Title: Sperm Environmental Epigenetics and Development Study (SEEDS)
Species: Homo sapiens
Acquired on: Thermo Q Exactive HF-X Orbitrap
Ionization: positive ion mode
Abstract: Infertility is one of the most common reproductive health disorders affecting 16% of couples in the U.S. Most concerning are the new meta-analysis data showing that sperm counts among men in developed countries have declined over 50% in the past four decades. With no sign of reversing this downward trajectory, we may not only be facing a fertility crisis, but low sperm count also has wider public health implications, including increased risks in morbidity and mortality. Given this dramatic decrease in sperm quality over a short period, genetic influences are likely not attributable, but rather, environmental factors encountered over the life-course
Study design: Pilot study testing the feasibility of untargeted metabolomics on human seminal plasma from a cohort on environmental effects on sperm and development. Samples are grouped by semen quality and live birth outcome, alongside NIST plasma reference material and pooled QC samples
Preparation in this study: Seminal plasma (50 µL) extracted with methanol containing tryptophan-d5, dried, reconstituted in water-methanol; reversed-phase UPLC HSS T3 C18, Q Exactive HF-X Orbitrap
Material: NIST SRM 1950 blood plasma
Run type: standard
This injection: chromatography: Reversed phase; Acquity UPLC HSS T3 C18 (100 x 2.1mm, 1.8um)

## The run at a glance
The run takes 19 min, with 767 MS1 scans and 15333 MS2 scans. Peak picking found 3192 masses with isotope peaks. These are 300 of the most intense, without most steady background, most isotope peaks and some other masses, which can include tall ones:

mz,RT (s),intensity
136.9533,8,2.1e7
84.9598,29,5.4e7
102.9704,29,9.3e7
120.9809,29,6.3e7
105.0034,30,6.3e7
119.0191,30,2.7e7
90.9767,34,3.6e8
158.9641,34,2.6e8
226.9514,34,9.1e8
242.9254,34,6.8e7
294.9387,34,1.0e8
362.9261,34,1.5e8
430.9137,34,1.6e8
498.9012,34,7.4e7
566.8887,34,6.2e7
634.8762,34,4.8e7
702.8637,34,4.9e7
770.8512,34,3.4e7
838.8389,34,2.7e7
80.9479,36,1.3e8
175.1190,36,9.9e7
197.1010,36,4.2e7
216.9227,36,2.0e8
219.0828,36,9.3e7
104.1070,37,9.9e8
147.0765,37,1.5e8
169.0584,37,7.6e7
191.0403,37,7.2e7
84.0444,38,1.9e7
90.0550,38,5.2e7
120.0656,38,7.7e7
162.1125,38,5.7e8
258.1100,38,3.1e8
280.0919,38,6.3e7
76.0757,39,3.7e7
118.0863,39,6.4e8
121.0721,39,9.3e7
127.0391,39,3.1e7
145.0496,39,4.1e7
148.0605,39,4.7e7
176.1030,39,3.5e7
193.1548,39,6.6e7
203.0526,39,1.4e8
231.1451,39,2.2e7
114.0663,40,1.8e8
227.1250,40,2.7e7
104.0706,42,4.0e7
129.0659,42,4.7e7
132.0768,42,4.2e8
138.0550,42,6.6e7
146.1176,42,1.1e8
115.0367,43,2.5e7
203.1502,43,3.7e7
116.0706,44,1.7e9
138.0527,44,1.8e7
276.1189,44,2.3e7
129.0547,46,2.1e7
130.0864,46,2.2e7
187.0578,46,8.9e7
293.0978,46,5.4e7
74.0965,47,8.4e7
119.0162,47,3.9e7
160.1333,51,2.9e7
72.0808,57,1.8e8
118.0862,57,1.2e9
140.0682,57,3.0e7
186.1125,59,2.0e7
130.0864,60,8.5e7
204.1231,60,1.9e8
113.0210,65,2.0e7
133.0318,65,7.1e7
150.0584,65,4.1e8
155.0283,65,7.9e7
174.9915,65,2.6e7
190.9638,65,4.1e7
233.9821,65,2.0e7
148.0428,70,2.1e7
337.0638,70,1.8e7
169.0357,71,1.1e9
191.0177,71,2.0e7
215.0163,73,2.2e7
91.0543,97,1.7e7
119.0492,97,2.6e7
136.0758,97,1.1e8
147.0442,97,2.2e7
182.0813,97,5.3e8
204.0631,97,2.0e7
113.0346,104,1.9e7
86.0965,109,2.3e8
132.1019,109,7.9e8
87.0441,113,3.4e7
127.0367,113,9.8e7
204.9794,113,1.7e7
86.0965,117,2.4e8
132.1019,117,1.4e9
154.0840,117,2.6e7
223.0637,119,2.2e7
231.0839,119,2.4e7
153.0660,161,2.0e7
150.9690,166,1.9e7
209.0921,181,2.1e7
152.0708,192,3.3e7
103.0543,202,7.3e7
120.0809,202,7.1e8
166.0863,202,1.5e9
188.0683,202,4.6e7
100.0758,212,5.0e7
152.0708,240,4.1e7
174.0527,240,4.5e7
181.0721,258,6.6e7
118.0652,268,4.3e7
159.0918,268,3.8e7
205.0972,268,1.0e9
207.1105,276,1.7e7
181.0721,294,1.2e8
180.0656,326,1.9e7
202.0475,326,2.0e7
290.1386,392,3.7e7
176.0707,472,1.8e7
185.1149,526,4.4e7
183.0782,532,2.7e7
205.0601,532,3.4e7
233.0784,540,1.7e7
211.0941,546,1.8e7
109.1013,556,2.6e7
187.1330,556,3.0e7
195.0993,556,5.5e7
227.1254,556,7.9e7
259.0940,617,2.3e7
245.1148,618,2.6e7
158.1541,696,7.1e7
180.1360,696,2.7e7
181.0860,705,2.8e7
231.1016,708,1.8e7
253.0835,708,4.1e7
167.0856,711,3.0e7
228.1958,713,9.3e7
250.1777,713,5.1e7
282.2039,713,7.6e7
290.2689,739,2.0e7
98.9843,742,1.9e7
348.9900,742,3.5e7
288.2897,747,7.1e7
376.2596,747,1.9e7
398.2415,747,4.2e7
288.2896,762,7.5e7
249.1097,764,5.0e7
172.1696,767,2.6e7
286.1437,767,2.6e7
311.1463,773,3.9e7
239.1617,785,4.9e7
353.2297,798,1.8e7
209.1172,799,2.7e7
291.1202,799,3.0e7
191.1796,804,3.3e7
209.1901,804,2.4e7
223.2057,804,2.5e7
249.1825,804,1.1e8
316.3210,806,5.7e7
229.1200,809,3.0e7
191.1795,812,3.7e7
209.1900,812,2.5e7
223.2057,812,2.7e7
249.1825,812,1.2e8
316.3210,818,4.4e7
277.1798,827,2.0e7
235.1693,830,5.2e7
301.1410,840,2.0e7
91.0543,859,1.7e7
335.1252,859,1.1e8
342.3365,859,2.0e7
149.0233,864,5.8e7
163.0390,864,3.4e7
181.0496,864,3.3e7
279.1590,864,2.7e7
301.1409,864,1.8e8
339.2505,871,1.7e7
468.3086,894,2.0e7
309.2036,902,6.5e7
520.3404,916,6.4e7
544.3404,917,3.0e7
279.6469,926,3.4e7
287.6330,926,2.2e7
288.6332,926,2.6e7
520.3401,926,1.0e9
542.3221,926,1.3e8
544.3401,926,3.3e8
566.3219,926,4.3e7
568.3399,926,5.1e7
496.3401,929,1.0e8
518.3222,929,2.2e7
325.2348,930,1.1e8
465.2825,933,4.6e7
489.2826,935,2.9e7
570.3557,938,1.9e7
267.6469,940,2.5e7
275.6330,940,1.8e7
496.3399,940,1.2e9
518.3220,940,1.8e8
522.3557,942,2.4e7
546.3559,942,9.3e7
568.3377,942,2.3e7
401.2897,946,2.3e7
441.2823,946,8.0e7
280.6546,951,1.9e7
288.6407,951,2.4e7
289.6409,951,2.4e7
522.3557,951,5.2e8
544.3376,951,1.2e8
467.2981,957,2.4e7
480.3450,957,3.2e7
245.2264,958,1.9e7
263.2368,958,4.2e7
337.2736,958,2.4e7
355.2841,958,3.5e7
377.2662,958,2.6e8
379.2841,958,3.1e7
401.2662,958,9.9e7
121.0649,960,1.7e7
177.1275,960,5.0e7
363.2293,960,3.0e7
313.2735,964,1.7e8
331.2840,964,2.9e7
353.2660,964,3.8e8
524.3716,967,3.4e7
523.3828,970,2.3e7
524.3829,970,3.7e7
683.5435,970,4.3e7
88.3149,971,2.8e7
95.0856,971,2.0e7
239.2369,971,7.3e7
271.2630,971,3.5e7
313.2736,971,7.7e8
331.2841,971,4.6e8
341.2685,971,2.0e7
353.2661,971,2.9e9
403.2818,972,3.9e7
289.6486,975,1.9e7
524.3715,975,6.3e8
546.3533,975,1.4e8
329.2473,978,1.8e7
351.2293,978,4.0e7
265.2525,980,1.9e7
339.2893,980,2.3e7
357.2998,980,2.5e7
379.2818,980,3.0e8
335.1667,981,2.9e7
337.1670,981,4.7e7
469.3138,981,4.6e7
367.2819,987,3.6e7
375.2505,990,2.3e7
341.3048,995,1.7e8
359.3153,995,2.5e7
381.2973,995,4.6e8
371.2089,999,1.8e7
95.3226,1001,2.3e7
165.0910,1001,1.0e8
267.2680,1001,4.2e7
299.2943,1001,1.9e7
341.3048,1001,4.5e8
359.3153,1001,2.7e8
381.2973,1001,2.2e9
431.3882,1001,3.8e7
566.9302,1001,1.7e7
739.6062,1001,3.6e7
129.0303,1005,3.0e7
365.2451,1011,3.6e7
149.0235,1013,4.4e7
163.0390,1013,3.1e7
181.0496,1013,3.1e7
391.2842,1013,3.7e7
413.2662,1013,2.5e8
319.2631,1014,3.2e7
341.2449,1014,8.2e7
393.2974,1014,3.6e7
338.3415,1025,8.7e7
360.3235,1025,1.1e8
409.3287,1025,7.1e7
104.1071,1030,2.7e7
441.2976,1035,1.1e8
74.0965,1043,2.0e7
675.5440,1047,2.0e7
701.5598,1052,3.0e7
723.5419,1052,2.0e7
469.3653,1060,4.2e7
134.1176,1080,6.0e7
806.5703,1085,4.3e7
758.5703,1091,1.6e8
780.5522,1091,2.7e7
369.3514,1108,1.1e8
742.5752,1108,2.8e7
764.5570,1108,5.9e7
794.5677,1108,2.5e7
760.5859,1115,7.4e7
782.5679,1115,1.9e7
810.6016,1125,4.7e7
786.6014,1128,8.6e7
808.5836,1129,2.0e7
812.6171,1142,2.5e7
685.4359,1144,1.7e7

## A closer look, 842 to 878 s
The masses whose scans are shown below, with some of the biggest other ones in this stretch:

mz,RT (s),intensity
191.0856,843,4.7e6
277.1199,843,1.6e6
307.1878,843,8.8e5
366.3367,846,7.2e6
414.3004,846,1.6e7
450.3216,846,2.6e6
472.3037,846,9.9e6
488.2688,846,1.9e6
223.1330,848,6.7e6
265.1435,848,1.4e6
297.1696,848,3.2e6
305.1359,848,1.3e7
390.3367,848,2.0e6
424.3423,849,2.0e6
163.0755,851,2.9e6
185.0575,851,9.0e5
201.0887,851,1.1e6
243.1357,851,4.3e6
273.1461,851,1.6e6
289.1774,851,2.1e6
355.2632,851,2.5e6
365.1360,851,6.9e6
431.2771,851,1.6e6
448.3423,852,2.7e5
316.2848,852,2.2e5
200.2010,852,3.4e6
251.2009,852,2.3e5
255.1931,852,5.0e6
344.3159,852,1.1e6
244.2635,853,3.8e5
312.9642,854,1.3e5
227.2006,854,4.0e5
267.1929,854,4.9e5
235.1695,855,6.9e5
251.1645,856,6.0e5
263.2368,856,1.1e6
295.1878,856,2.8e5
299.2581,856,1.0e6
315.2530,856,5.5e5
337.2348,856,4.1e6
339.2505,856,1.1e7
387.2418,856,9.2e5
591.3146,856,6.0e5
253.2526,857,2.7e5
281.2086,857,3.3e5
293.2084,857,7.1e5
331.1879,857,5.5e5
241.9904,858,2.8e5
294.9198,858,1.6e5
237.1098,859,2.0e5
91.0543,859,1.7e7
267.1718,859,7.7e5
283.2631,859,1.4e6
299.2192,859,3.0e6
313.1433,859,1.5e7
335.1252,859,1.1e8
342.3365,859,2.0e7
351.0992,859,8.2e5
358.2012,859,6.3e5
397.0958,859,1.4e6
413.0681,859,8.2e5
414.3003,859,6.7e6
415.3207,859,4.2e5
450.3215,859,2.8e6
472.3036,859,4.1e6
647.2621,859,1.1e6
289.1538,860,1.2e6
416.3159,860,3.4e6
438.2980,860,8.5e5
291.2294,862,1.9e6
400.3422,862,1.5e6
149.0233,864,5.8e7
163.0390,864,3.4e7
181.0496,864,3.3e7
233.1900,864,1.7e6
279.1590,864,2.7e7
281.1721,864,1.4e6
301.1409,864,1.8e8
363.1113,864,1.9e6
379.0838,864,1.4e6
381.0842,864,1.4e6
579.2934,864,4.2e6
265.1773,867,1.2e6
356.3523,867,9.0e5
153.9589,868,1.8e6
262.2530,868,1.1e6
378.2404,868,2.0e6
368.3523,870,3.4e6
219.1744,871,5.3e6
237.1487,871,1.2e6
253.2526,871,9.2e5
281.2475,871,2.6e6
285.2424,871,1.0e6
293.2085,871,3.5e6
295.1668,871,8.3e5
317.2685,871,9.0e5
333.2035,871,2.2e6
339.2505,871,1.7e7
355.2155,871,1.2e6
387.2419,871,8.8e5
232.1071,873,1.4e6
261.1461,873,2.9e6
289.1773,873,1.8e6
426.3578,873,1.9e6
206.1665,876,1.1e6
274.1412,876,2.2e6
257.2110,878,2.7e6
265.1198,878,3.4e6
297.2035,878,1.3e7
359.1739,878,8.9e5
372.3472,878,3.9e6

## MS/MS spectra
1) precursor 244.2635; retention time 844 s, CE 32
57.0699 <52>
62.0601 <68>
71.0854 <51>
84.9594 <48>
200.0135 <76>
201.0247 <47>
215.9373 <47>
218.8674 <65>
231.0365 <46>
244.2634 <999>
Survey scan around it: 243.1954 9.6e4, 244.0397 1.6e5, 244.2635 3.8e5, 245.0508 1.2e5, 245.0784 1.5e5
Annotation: Ion C15H34NO+, likely [M+H]+ of C15H33NO; structure open.

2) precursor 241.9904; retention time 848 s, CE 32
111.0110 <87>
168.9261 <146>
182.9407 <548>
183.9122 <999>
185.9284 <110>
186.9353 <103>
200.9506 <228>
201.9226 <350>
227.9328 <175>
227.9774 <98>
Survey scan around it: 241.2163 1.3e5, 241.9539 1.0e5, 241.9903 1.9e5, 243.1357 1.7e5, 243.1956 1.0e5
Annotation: Likely inorganic or metal-containing ion.

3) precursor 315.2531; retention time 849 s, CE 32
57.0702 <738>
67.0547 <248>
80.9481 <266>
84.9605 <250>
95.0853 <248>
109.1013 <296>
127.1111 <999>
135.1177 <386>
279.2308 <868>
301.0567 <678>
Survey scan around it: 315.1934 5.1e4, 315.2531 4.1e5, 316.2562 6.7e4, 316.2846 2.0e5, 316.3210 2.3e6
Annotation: Ion C18H35O4+, likely [M+H]+ of C18H34O4; structure open.
Assigned peaks: 57.0702: C4H9+ | 67.0547: C5H7+ | 95.0853: C7H11+ | 109.1013: C8H13+ | 127.1111: C8H15O+ | 135.1177: C10H15+

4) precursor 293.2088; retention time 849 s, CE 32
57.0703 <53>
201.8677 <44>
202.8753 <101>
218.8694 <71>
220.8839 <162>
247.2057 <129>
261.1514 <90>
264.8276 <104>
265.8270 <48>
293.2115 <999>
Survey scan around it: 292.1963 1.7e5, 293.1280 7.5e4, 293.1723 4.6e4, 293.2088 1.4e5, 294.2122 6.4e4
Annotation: Likely inorganic or metal-containing ion. This scan alone may not settle the call. The spectrum may be mixed.

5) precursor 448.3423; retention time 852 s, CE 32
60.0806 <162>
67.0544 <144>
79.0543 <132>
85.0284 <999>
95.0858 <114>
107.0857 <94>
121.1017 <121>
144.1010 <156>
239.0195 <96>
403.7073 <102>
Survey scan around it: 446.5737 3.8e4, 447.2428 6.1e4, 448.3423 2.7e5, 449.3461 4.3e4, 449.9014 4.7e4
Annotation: C27H45NO4, [M+H]+: CAR 20:4 or an isomer (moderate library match). Belongs to acylcarnitine.
Assigned peaks: 60.0806: C3H10N+ | 67.0544: C5H7+ | 79.0543: C6H7+ | 85.0284: C4H5O2+ | 95.0858: C7H11+ | 107.0857: C8H11+ | 121.1017: C9H13+

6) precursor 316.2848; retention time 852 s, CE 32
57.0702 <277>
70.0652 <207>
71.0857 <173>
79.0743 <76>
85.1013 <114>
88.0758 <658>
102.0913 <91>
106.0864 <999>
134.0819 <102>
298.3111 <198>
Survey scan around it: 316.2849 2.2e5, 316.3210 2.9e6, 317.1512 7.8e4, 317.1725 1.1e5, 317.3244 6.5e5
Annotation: Ion C18H38NO3+, likely [M+H]+ of C18H37NO3; structure open. The spectrum may be mixed.
Assigned peaks: 57.0702: C4H9+ | 70.0652: C4H8N+ | 71.0857: C5H11+ | 85.1013: C6H13+ | 88.0758: C4H10NO+ | 102.0913: C5H12NO+ | 106.0864: C4H12NO2+ | 134.0819: C5H12NO3+
Ranked candidates for C18H37NO3 [M+H]+: 0.25 N,N-bis(2-hydroxyethyl)tetradecanamide, CCCCCCCCCCCCCC(=O)N(CCO)CCO | 0.75 something else

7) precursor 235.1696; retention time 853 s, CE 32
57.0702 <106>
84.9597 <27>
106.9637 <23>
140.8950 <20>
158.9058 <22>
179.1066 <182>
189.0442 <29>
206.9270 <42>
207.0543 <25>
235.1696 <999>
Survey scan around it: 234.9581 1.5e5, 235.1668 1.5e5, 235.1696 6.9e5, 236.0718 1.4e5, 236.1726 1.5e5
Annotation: The ion is C15H23O2+.
Assigned peaks: 57.0702: C4H9+ | 179.1066: C11H15O2+ (C4H8 lost) | 235.1696: C15H23O2+ (precursor)
Ranked candidates for C15H22O2 [M+H]+: 0.23 3,5-Ditert-butyl-4-hydroxybenzaldehyde, CC(C)(C)c1cc(C=O)cc(C(C)(C)C)c1O | 0.06 3,5-Di-tert-butylsalicylaldehyde, CC(C)(C)c1cc(C=O)c(O)c(C(C)(C)C)c1 | 0.04 butan-2-yl 4-tert-butylbenzoate, CCC(C)OC(=O)c1ccc(C(C)(C)C)cc1 | 0.03 butyl 3-tert-butylbenzoate, CCCCOC(=O)c1cccc(C(C)(C)C)c1 | 0.64 something else

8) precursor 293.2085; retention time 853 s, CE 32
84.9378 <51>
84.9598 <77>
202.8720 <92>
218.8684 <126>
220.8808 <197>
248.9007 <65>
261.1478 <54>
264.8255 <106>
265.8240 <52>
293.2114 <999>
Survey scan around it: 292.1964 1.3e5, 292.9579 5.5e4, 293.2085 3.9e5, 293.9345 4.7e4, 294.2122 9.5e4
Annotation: Likely inorganic or metal-containing ion.

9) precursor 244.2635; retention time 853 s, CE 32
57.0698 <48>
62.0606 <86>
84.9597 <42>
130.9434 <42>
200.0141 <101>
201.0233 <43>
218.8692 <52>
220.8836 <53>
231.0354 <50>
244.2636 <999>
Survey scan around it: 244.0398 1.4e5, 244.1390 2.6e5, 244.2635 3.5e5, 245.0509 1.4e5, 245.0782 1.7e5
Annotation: Ion C15H34NO+, likely [M+H]+ of C15H33NO; structure open. The spectrum may be mixed.

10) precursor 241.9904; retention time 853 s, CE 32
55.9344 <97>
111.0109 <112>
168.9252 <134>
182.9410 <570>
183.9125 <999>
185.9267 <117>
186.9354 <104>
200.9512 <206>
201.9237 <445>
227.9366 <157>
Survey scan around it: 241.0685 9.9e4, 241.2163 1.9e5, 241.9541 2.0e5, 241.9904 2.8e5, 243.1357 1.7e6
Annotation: Likely inorganic or metal-containing ion.

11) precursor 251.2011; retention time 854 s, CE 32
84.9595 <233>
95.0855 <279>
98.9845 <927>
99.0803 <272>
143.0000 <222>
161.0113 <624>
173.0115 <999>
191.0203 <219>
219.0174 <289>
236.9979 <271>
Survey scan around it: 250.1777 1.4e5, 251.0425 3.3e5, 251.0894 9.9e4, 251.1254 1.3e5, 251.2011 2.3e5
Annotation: Fragments with one fitting formula: 99.0803 C6H11O+, 95.0855 C7H11+. No confident formula. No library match. The spectrum may be mixed.

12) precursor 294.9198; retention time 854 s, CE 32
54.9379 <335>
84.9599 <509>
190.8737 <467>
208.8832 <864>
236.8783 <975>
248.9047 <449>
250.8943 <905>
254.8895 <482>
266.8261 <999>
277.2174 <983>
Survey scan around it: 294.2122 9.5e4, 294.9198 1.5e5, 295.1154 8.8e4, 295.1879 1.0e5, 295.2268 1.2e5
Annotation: Likely inorganic or metal-containing ion. This scan alone may not settle the call. The spectrum may be mixed.

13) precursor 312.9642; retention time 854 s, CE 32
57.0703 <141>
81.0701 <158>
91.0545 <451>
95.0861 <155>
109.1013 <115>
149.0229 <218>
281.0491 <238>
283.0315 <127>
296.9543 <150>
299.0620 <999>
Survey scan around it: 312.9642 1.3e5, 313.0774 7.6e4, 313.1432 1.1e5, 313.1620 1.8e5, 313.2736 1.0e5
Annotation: Fragments with one fitting formula: 109.1013 C8H13+, 95.0861 C7H11+, 91.0545 C7H7+, 81.0701 C6H9+, 57.0703 C4H9+. Possible markers: 91.0545 (benzyl or tropylium). No confident formula. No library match. The spectrum may be mixed.

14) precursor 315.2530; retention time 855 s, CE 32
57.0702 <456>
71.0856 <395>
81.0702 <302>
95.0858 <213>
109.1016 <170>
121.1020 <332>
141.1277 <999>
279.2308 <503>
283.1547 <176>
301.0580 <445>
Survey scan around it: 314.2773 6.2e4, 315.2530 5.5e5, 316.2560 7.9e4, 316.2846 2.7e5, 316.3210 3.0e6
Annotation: Ion C18H35O4+, likely [M+H]+ of C18H34O4; structure open.
Assigned peaks: 57.0702: C4H9+ | 71.0856: C5H11+ | 81.0702: C6H9+ | 95.0858: C7H11+ | 109.1016: C8H13+ | 121.1020: C9H13+ | 141.1277: C9H17O+
Ranked candidates for C18H34O4 [M+H]+: 0.24 8-hydroxy-8-(3-octyloxiran-2-yl)octanoic acid, CCCCCCCCC1OC1C(O)CCCCCCC(=O)O | 0.76 something else

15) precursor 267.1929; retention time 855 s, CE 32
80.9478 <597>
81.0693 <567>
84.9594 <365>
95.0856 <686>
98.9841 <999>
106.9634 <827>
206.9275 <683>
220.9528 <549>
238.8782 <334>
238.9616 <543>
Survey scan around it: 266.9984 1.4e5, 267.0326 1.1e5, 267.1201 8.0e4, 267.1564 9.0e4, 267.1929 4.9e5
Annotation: Likely inorganic or metal-containing ion. This scan alone may not settle the call. The spectrum may be mixed.

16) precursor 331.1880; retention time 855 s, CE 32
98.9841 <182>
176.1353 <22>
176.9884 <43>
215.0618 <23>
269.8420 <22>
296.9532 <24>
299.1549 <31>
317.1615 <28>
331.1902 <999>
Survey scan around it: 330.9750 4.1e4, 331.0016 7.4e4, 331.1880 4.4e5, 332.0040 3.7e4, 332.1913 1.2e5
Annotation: The ion is C18H28NaO4+. This scan alone may not settle the call.

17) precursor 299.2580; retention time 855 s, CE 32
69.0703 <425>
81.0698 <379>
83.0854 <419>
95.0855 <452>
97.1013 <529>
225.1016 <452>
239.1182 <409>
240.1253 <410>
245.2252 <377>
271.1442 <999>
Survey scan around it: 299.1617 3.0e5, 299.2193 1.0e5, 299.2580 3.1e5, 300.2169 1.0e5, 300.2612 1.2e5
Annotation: The ion is C18H35O3+. The spectrum may be mixed.

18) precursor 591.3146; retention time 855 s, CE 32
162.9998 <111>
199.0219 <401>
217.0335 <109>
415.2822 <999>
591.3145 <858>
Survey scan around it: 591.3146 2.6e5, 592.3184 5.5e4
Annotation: Ion C30H48NaO10+, likely [M+Na]+ of C30H48O10; structure open. Likely class: Steroids and steroid derivatives.
Assigned peaks: 162.9998: C6H4NaO4+ | 199.0219: C6H8NaO6+ | 217.0335: C8H9O7+ | 415.2822: C24H40NaO4+ | 591.3145: C30H48NaO10+ (precursor)
Ranked candidates for C30H48O10 [M+Na]+: 0.18 chenodeoxycholoyl-24-O-(beta-glucuronate), CC(CCC(=O)OC1OC(C(=O)O)C(O)C(O)C1O)C1CCC2C3C(O)CC4CC(O)CCC4(C)C3CCC12C | 0.10 hyodeoxycholate 6-O-(beta-glucuronate), CC(CCC(=O)O)C1CCC2C3CC(OC4OC(C(=O)O)C(O)C(O)C4O)C4CC(O)CCC4(C)C3CCC12C | 0.07 CC(CCC(=O)O)C1CCC2C3C(O)CC4CC(OC5OC(C(=O)O)C(O)C(O)C5O)CCC4(C)C3CCC12C | 0.07 deoxycholoyl-24-O-(beta-glucuronate), CC(CCC(=O)OC1OC(C(=O)O)C(O)C(O)C1O)C1CCC2C3CCC4CC(O)CCC4(C)C3CC(O)C12C | 0.58 something else

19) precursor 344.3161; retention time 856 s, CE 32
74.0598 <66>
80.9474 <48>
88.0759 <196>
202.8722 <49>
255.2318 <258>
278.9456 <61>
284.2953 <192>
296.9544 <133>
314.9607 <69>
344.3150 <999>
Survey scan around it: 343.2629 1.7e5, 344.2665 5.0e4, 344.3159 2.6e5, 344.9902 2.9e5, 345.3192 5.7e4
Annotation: Neutral losses: C2H4O2 to 284.2953. Formula candidates: C20H42NO3+ 0.80. Assuming C20H42NO3+: fragment formulas: 284.2953 C18H38NO+, 255.2318 C16H31O2+, 88.0759 C4H10NO+, 74.0598 C3H8NO+. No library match. The spectrum may be mixed.

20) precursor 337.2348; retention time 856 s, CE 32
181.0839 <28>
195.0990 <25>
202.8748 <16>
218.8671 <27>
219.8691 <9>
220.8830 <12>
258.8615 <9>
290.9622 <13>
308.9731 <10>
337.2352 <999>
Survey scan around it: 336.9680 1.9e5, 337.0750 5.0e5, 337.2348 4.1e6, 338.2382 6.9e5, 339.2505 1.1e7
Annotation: Comes out with scan 3, and together they fit one molecule, C18H34O4, as [M+H]+ there and [M+Na]+ here. The ion is then C18H34NaO4+.

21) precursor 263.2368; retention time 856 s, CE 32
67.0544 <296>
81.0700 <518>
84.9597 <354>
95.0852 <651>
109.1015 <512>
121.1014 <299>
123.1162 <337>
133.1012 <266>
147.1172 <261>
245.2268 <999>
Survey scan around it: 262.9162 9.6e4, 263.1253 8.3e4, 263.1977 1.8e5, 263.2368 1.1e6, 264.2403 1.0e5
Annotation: The ion is C18H31O+. Likely class: Fatty Acyls.
Assigned peaks: 67.0544: C5H7+ | 81.0700: C6H9+ | 95.0852: C7H11+ | 109.1015: C8H13+ | 121.1014: C9H13+ | 123.1162: C9H15+ | 133.1012: C10H13+ | 147.1172: C11H15+ | 245.2268: C18H29+ (H2O lost)

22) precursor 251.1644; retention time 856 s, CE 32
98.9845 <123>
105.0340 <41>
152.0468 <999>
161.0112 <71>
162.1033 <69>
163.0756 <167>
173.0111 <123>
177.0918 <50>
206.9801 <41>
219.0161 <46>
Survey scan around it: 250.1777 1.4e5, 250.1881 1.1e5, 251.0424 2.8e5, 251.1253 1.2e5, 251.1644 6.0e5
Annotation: Tentative composition C15H23O3+. The spectrum may be mixed.
Assigned peaks: 105.0340: C7H5O+ | 152.0468: C8H8O3+• | 163.0756: C10H11O2+ (C5H12O lost) | 177.0918: C11H13O2+ (C4H10O lost)

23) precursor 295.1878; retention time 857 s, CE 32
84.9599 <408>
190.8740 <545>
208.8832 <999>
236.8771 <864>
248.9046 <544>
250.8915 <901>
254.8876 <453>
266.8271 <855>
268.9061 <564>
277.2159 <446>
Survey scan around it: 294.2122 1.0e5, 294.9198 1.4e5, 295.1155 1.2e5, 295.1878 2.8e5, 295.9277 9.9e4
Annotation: Likely inorganic or metal-containing ion. The spectrum may be mixed.

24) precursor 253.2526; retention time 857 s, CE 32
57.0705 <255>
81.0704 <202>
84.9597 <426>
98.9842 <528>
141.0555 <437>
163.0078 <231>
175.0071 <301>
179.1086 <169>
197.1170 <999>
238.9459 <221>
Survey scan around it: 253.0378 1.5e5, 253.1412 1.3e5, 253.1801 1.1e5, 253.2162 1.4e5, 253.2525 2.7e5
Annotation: Tentative composition C17H33O+. The call may need more than this one scan. Some main peaks are unassigned, so the spectrum may be mixed. The spectrum may be mixed.

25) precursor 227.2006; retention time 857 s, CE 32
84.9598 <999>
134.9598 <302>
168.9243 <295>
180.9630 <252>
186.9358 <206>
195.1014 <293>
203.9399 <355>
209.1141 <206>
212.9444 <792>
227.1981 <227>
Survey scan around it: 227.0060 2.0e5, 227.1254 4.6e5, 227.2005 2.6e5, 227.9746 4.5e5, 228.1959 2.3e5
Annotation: Tentative composition C14H27O2+. Another ion of the same compound would help confirm this. Some main peaks are unassigned, so the spectrum may be mixed. The spectrum may be mixed.

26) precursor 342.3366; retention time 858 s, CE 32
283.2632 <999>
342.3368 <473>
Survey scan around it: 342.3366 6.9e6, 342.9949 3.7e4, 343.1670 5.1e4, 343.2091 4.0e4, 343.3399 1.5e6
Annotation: Tentatively hexadecanoylcholine, CCCCCCCCCCCCCCCC(=O)OCC[N+](C)(C)C or a related isomer (C21H44NO2, [M]+). Likely class: Organonitrogen compounds.
Assigned peaks: 283.2632: C18H35O2+ (C3H9N lost) | 342.3368: C21H44NO2+ (precursor)
Ranked candidates for C21H44NO2 [M]+: 0.41 hexadecanoylcholine, CCCCCCCCCCCCCCCC(=O)OCC[N+](C)(C)C | 0.59 something else

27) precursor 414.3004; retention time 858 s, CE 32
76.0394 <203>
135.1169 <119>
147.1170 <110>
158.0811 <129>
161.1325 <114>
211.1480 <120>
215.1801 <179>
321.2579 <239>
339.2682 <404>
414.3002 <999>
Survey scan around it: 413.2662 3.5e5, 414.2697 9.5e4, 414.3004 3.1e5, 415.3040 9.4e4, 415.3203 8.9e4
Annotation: The ion is C26H40NO3+. Likely class: Steroids and steroid derivatives.
Assigned peaks: 76.0394: C2H6NO2+ | 135.1169: C10H15+ | 147.1170: C11H15+ | 158.0811: C7H12NO3+ | 161.1325: C12H17+ | 211.1480: C16H19+ | 215.1801: C16H23+ | 321.2579: C24H33+ (C2H7NO3 lost) | 339.2682: C24H35O+ (C2H5NO2 lost) | 414.3002: C26H40NO3+ (precursor)

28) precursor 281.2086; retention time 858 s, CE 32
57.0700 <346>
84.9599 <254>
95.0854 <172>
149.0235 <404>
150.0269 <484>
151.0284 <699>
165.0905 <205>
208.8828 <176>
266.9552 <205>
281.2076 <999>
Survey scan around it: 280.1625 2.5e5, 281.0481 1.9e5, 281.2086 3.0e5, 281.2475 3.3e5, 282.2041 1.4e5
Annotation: Fragments with one fitting formula: 57.0700 C4H9+. No confident formula. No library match. The spectrum may be mixed.

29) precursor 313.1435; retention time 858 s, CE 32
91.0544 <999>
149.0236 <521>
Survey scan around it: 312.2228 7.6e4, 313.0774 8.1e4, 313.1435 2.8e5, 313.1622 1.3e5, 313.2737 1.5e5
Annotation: Benzyl butyl phthalate, CCCCOC(=O)c1ccccc1C(=O)OCc1ccccc1 or a close isomer (C19H20O4, [M+H]+). Likely class: Benzene and substituted derivatives.
Assigned peaks: 91.0544: C7H7+ | 149.0236: C8H5O3+

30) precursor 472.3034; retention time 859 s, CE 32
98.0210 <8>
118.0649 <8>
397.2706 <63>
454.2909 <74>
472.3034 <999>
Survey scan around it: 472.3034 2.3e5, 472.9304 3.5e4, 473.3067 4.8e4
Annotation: Tentatively glycodeoxycholic acid, CC(CCC(=O)NCC(=O)O)C1CCC2C3CCC4CC(O)CCC4(C)C3CC(O)C12C (C26H43NO5, [M+Na]+). Likely class: Steroids and steroid derivatives.
Assigned peaks: 98.0210: C2H5NNaO2+ | 118.0649: C8H8N+ | 397.2706: C24H38NaO3+ (C2H5NO2 lost) | 472.3034: C26H43NNaO5+ (precursor)
Ranked candidates for C26H43NO5 [M+Na]+: 0.51 glycodeoxycholic acid, CC(CCC(=O)NCC(=O)O)C1CCC2C3CCC4CC(O)CCC4(C)C3CC(O)C12C | 0.05 CC(CCC(=O)NCC(=O)O)C1CCC2C3C(O)CC4CCCCC4(C)C3CC(O)C12C (in silico) | 0.04 Glycohyodeoxycholic acid, CC(CCC(=O)NCC(=O)O)C1CCC2C3CC(O)C4CC(O)CCC4(C)C3CCC12C | 0.40 something else

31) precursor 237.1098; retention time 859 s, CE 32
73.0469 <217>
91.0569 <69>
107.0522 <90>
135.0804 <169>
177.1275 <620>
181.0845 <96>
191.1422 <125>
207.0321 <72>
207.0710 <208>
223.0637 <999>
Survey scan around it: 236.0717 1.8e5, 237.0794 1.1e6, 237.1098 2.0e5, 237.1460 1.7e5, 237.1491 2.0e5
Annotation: Likely siloxane background ion. This scan alone may not settle the call. The spectrum may be mixed.

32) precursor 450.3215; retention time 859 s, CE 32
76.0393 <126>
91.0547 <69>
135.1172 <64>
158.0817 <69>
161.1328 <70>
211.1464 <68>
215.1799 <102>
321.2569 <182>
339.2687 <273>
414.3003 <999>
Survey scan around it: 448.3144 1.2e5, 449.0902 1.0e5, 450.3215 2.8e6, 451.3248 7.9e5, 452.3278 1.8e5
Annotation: Elutes with scan 30, and together they fit one molecule, C26H43NO5, as [M+Na]+ there and [M+H]+ here. From this scan alone: Glycoursodeoxycholic acid, CC(CCC(=O)NCC(=O)O)C1CCC2C3C(O)CC4CC(O)CCC4(C)C3CCC12C or a close isomer (C26H43NO5, [M+H]+). Likely class: Steroids and steroid derivatives.
Assigned peaks: 76.0393: C2H6NO2+ | 91.0547: C7H7+ | 135.1172: C10H15+ | 158.0817: C7H12NO3+ | 161.1328: C12H17+ | 215.1799: C16H23+ | 321.2569: C24H33+ | 339.2687: C24H35O+ | 414.3003: C26H40NO3+ (2 H2O lost)

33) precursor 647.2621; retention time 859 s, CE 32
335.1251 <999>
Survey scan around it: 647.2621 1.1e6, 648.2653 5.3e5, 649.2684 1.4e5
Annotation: Tentative composition C38H40NaO8+.
Assigned peaks: 335.1251: C19H20NaO4+

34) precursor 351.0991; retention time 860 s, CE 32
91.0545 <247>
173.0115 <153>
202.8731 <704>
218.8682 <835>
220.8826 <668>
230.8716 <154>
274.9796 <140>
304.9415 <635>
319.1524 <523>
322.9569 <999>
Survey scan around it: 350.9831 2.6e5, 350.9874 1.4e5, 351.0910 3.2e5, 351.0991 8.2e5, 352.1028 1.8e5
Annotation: Comes out with scan 29, and the two masses fit one molecule, C19H20O4, as [M+H]+ there and [M+K]+ here. From this scan alone: Fragments with one fitting formula: 91.0545 C7H7+. Possible markers: 91.0545 (benzyl or tropylium). No confident formula. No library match. The spectrum may be mixed.

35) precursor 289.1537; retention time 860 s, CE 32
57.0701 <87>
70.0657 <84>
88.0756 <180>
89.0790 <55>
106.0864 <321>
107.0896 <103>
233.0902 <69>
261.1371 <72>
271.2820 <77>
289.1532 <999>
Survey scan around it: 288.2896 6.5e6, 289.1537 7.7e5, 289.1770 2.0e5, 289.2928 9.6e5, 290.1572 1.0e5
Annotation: Fragments with one fitting formula: 106.0864 C4H12NO2+, 88.0756 C4H10NO+, 70.0657 C4H8N+, 57.0701 C4H9+. Possible markers: 70.0657 (proline immonium). No confident formula. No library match. The spectrum may be mixed.

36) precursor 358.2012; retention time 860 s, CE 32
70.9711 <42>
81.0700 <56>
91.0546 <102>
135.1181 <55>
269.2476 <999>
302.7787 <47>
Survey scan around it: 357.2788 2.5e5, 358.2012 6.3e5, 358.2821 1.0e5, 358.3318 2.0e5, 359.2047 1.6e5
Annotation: Fragments with one fitting formula: 91.0546 C7H7+, 81.0700 C6H9+. No confident formula. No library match.

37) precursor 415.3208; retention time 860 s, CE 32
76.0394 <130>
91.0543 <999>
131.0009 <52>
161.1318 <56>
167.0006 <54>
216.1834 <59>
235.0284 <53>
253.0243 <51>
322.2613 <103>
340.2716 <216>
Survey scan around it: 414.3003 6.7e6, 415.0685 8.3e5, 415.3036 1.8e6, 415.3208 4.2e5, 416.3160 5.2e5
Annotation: Fragments with one fitting formula: 91.0543 C7H7+, 76.0394 C2H6NO2+. Possible markers: 91.0543 (benzyl or tropylium). No confident formula. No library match. The spectrum may be mixed.

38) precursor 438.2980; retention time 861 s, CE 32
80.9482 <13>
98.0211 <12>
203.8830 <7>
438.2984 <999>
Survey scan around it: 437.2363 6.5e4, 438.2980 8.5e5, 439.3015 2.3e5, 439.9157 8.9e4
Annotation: The ion is C23H45KNO4+. Another ion of the same compound would help confirm this.

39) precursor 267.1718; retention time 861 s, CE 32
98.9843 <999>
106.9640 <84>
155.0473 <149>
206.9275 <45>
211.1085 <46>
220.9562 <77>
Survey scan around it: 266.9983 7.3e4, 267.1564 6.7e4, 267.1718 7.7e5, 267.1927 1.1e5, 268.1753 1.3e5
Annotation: Ion C12H28O4P+, likely [M+H]+ of C12H27O4P; structure open. Likely class: Organic phosphoric acids and derivatives. This scan alone may not settle the call.
Assigned peaks: 98.9843: H4O4P+ | 155.0473: C4H12O4P+
Ranked candidates for C12H27O4P [M+H]+: 0.31 Tributyl phosphate, CCCCOP(=O)(OCCCC)OCCCC | 0.04 Triisobutyl phosphate, CC(C)COP(=O)(OCC(C)C)OCC(C)C | 0.65 something else

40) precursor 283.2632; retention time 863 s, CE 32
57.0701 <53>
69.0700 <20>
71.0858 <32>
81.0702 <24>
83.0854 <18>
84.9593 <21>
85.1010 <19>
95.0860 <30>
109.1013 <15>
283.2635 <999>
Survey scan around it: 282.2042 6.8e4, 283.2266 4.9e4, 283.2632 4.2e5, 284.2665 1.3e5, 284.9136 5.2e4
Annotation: The ion is C18H35O2+.
Assigned peaks: 57.0701: C4H9+ | 69.0700: C5H9+ | 71.0858: C5H11+ | 81.0702: C6H9+ | 83.0854: C6H11+ | 85.1010: C6H13+ | 95.0860: C7H11+ | 109.1013: C8H13+ | 283.2635: C18H35O2+ (precursor)
Ranked candidates for C18H36O3 [M+H-H2O]+: 0.28 2-Hydroxyethyl palmitate, CCCCCCCCCCCCCCCC(=O)OCCO | 0.72 something else

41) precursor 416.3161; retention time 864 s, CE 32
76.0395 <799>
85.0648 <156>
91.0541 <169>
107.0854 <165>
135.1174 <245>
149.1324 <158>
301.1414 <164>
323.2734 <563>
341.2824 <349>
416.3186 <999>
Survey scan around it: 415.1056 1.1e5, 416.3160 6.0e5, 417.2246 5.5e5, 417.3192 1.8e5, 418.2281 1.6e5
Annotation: Glycolithocholic acid, CC(CCC(=O)NCC(=O)O)C1CCC2C3CCC4CC(O)CCC4(C)C3CCC12C or a close isomer (C26H43NO4, [M+H-H2O]+). Likely class: Steroids and steroid derivatives.
Assigned peaks: 76.0395: C2H6NO2+ | 85.0648: C5H9O+ | 91.0541: C7H7+ | 107.0854: C8H11+ | 135.1174: C10H15+ | 149.1324: C11H17+ | 323.2734: C24H35+ (C2H7NO3 lost) | 416.3186: C26H42NO3+ (precursor)
Ranked candidates for C26H43NO4 [M+H-H2O]+: 0.40 Glycolithocholic acid, CC(CCC(=O)NCC(=O)O)C1CCC2C3CCC4CC(O)CCC4(C)C3CCC12C | 0.60 something else

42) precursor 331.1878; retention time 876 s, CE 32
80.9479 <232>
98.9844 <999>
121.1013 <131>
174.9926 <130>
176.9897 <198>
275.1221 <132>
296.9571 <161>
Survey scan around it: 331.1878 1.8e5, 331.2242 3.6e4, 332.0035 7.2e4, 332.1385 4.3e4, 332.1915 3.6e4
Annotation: Tentative composition C18H28NaO4+. This scan alone may not settle the call.
Assigned peaks: 121.1013: C9H13+

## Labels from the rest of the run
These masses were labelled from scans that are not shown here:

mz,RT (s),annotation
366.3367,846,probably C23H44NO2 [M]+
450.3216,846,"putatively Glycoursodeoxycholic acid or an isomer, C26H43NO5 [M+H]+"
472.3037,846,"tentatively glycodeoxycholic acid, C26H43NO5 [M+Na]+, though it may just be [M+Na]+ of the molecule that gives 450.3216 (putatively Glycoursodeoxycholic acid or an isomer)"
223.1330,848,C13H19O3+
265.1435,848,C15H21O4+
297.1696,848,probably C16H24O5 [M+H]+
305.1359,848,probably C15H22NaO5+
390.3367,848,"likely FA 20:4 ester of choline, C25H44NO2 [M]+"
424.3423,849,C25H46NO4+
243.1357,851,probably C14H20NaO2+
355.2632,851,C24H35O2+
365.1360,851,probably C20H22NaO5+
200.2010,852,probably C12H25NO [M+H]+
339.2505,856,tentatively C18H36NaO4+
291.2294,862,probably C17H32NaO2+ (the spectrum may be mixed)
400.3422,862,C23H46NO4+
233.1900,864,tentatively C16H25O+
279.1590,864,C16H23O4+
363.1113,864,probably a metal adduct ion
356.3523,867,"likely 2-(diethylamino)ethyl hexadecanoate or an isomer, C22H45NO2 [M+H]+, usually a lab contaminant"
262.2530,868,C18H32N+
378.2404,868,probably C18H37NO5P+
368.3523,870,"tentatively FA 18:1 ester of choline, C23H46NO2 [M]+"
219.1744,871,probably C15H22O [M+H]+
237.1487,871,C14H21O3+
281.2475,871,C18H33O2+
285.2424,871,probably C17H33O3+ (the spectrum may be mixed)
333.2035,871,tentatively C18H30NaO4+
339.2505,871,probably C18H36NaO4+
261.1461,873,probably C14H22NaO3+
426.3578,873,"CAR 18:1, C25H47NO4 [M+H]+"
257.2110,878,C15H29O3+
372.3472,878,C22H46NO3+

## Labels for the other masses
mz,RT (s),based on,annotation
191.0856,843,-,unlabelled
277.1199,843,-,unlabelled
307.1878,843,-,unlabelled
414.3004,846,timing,probably [M+H-2H2O]+ of the molecule that gives 450.3216 (putatively Glycoursodeoxycholic acid or an isomer)
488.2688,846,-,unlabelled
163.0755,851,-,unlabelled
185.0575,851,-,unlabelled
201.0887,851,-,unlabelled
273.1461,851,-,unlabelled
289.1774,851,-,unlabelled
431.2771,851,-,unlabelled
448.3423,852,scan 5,"tentatively CAR 20:4 or an isomer, C27H45NO4 [M+H]+"
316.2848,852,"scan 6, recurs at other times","probably C18H37NO3 [M+H]+ (the spectrum may be mixed) (perhaps background, or a peak's tail)"
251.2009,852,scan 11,unlabelled
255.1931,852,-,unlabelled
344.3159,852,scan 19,unlabelled
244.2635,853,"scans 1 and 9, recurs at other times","probably C15H33NO [M+H]+ (perhaps background, or a peak's tail)"
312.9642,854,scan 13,unlabelled
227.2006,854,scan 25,tentatively C14H27O2+ (the spectrum may be mixed)
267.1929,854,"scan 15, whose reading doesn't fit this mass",unlabelled
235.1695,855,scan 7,C15H23O2+
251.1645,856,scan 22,tentatively C15H23O3+ (the spectrum may be mixed)
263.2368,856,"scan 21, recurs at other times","C18H31O+ (perhaps background, or a peak's tail)"
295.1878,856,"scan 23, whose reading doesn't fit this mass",unlabelled
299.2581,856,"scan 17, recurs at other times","probably C18H35O3+ (the spectrum may be mixed) (perhaps background, or a peak's tail)"
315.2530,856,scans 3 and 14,probably C18H34O4 [M+H]+
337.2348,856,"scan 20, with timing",probably [M+Na]+ of the molecule that gives 315.2530 (C18H34O4)
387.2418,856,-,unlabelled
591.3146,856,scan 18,probably C30H48O10 [M+Na]+
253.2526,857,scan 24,tentatively C17H33O+ (the spectrum may be mixed)
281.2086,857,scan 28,unlabelled
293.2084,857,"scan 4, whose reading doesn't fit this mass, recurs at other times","unlabelled (perhaps background, or a peak's tail)"
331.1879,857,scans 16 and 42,probably C18H28NaO4+
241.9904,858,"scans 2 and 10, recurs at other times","probably an inorganic or metal-containing ion (perhaps background, or a peak's tail)"
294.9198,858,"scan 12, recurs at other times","probably an inorganic or metal-containing ion (perhaps background, or a peak's tail)"
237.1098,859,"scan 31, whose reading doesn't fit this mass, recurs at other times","unlabelled (perhaps background, or a peak's tail)"
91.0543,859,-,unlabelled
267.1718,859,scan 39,probably C12H27O4P [M+H]+
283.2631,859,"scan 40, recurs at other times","C18H35O2+ (perhaps background, or a peak's tail)"
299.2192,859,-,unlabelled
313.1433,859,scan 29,"Benzyl butyl phthalate or an isomer, C19H20O4 [M+H]+, usually a lab contaminant"
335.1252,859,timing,"probably [M+Na]+ of the molecule that gives 313.1433 (Benzyl butyl phthalate or an isomer), usually a lab contaminant"
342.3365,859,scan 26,"tentatively hexadecanoylcholine or an isomer, C21H44NO2 [M]+"
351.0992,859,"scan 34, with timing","probably [M+K]+ of the molecule that gives 313.1433 (Benzyl butyl phthalate or an isomer), usually a lab contaminant"
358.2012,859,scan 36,unlabelled
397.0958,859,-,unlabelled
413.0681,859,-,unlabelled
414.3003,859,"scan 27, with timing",probably [M+H-2H2O]+ of the molecule that gives 450.3215 (Glycoursodeoxycholic acid or an isomer)
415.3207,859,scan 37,unlabelled
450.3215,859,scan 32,"Glycoursodeoxycholic acid or an isomer, C26H43NO5 [M+H]+"
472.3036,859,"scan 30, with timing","tentatively glycodeoxycholic acid, C26H43NO5 [M+Na]+, though it may just be [M+Na]+ of the molecule that gives 450.3215 (Glycoursodeoxycholic acid or an isomer)"
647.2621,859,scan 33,tentatively C38H40NaO8+
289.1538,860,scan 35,unlabelled
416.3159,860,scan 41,"Glycolithocholic acid or an isomer, C26H43NO4 [M+H-H2O]+"
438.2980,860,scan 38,probably C23H45KNO4+
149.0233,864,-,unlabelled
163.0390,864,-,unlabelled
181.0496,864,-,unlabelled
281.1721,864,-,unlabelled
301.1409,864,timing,probably [M+Na]+ of the molecule that gives 279.1590 (C16H22O4)
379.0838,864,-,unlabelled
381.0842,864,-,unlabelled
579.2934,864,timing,probably [2M+Na]+ of the molecule that gives 279.1590 (C16H22O4)
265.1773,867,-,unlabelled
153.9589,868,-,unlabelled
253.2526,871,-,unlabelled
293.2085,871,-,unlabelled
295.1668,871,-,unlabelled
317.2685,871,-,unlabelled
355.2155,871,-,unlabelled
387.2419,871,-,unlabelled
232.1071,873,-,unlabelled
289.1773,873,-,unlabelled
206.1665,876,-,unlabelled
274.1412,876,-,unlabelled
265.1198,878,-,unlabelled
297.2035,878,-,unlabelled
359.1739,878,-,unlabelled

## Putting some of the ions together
- At 846 s, 2 masses probably come from one molecule, putatively Glycoursodeoxycholic acid or an isomer (C26H43NO5): 450.3216 [M+H]+ and 414.3004 [M+H-2H2O]+.
- At 856 s, 2 masses probably come from one molecule, C18H34O4: 315.2530 [M+H]+ and 337.2348 [M+Na]+.
- At 859 s, 3 masses probably come from one molecule, Benzyl butyl phthalate or an isomer (C19H20O4), usually a lab contaminant: 313.1433 [M+H]+, 335.1252 [M+Na]+ and 351.0992 [M+K]+.
- At 859 s, 2 masses probably come from one molecule, Glycoursodeoxycholic acid or an isomer (C26H43NO5): 450.3215 [M+H]+ and 414.3003 [M+H-2H2O]+.
- At 864 s, 3 masses probably come from one molecule, C16H22O4: 279.1590 [M+H]+, 301.1409 [M+Na]+ and 579.2934 [2M+Na]+.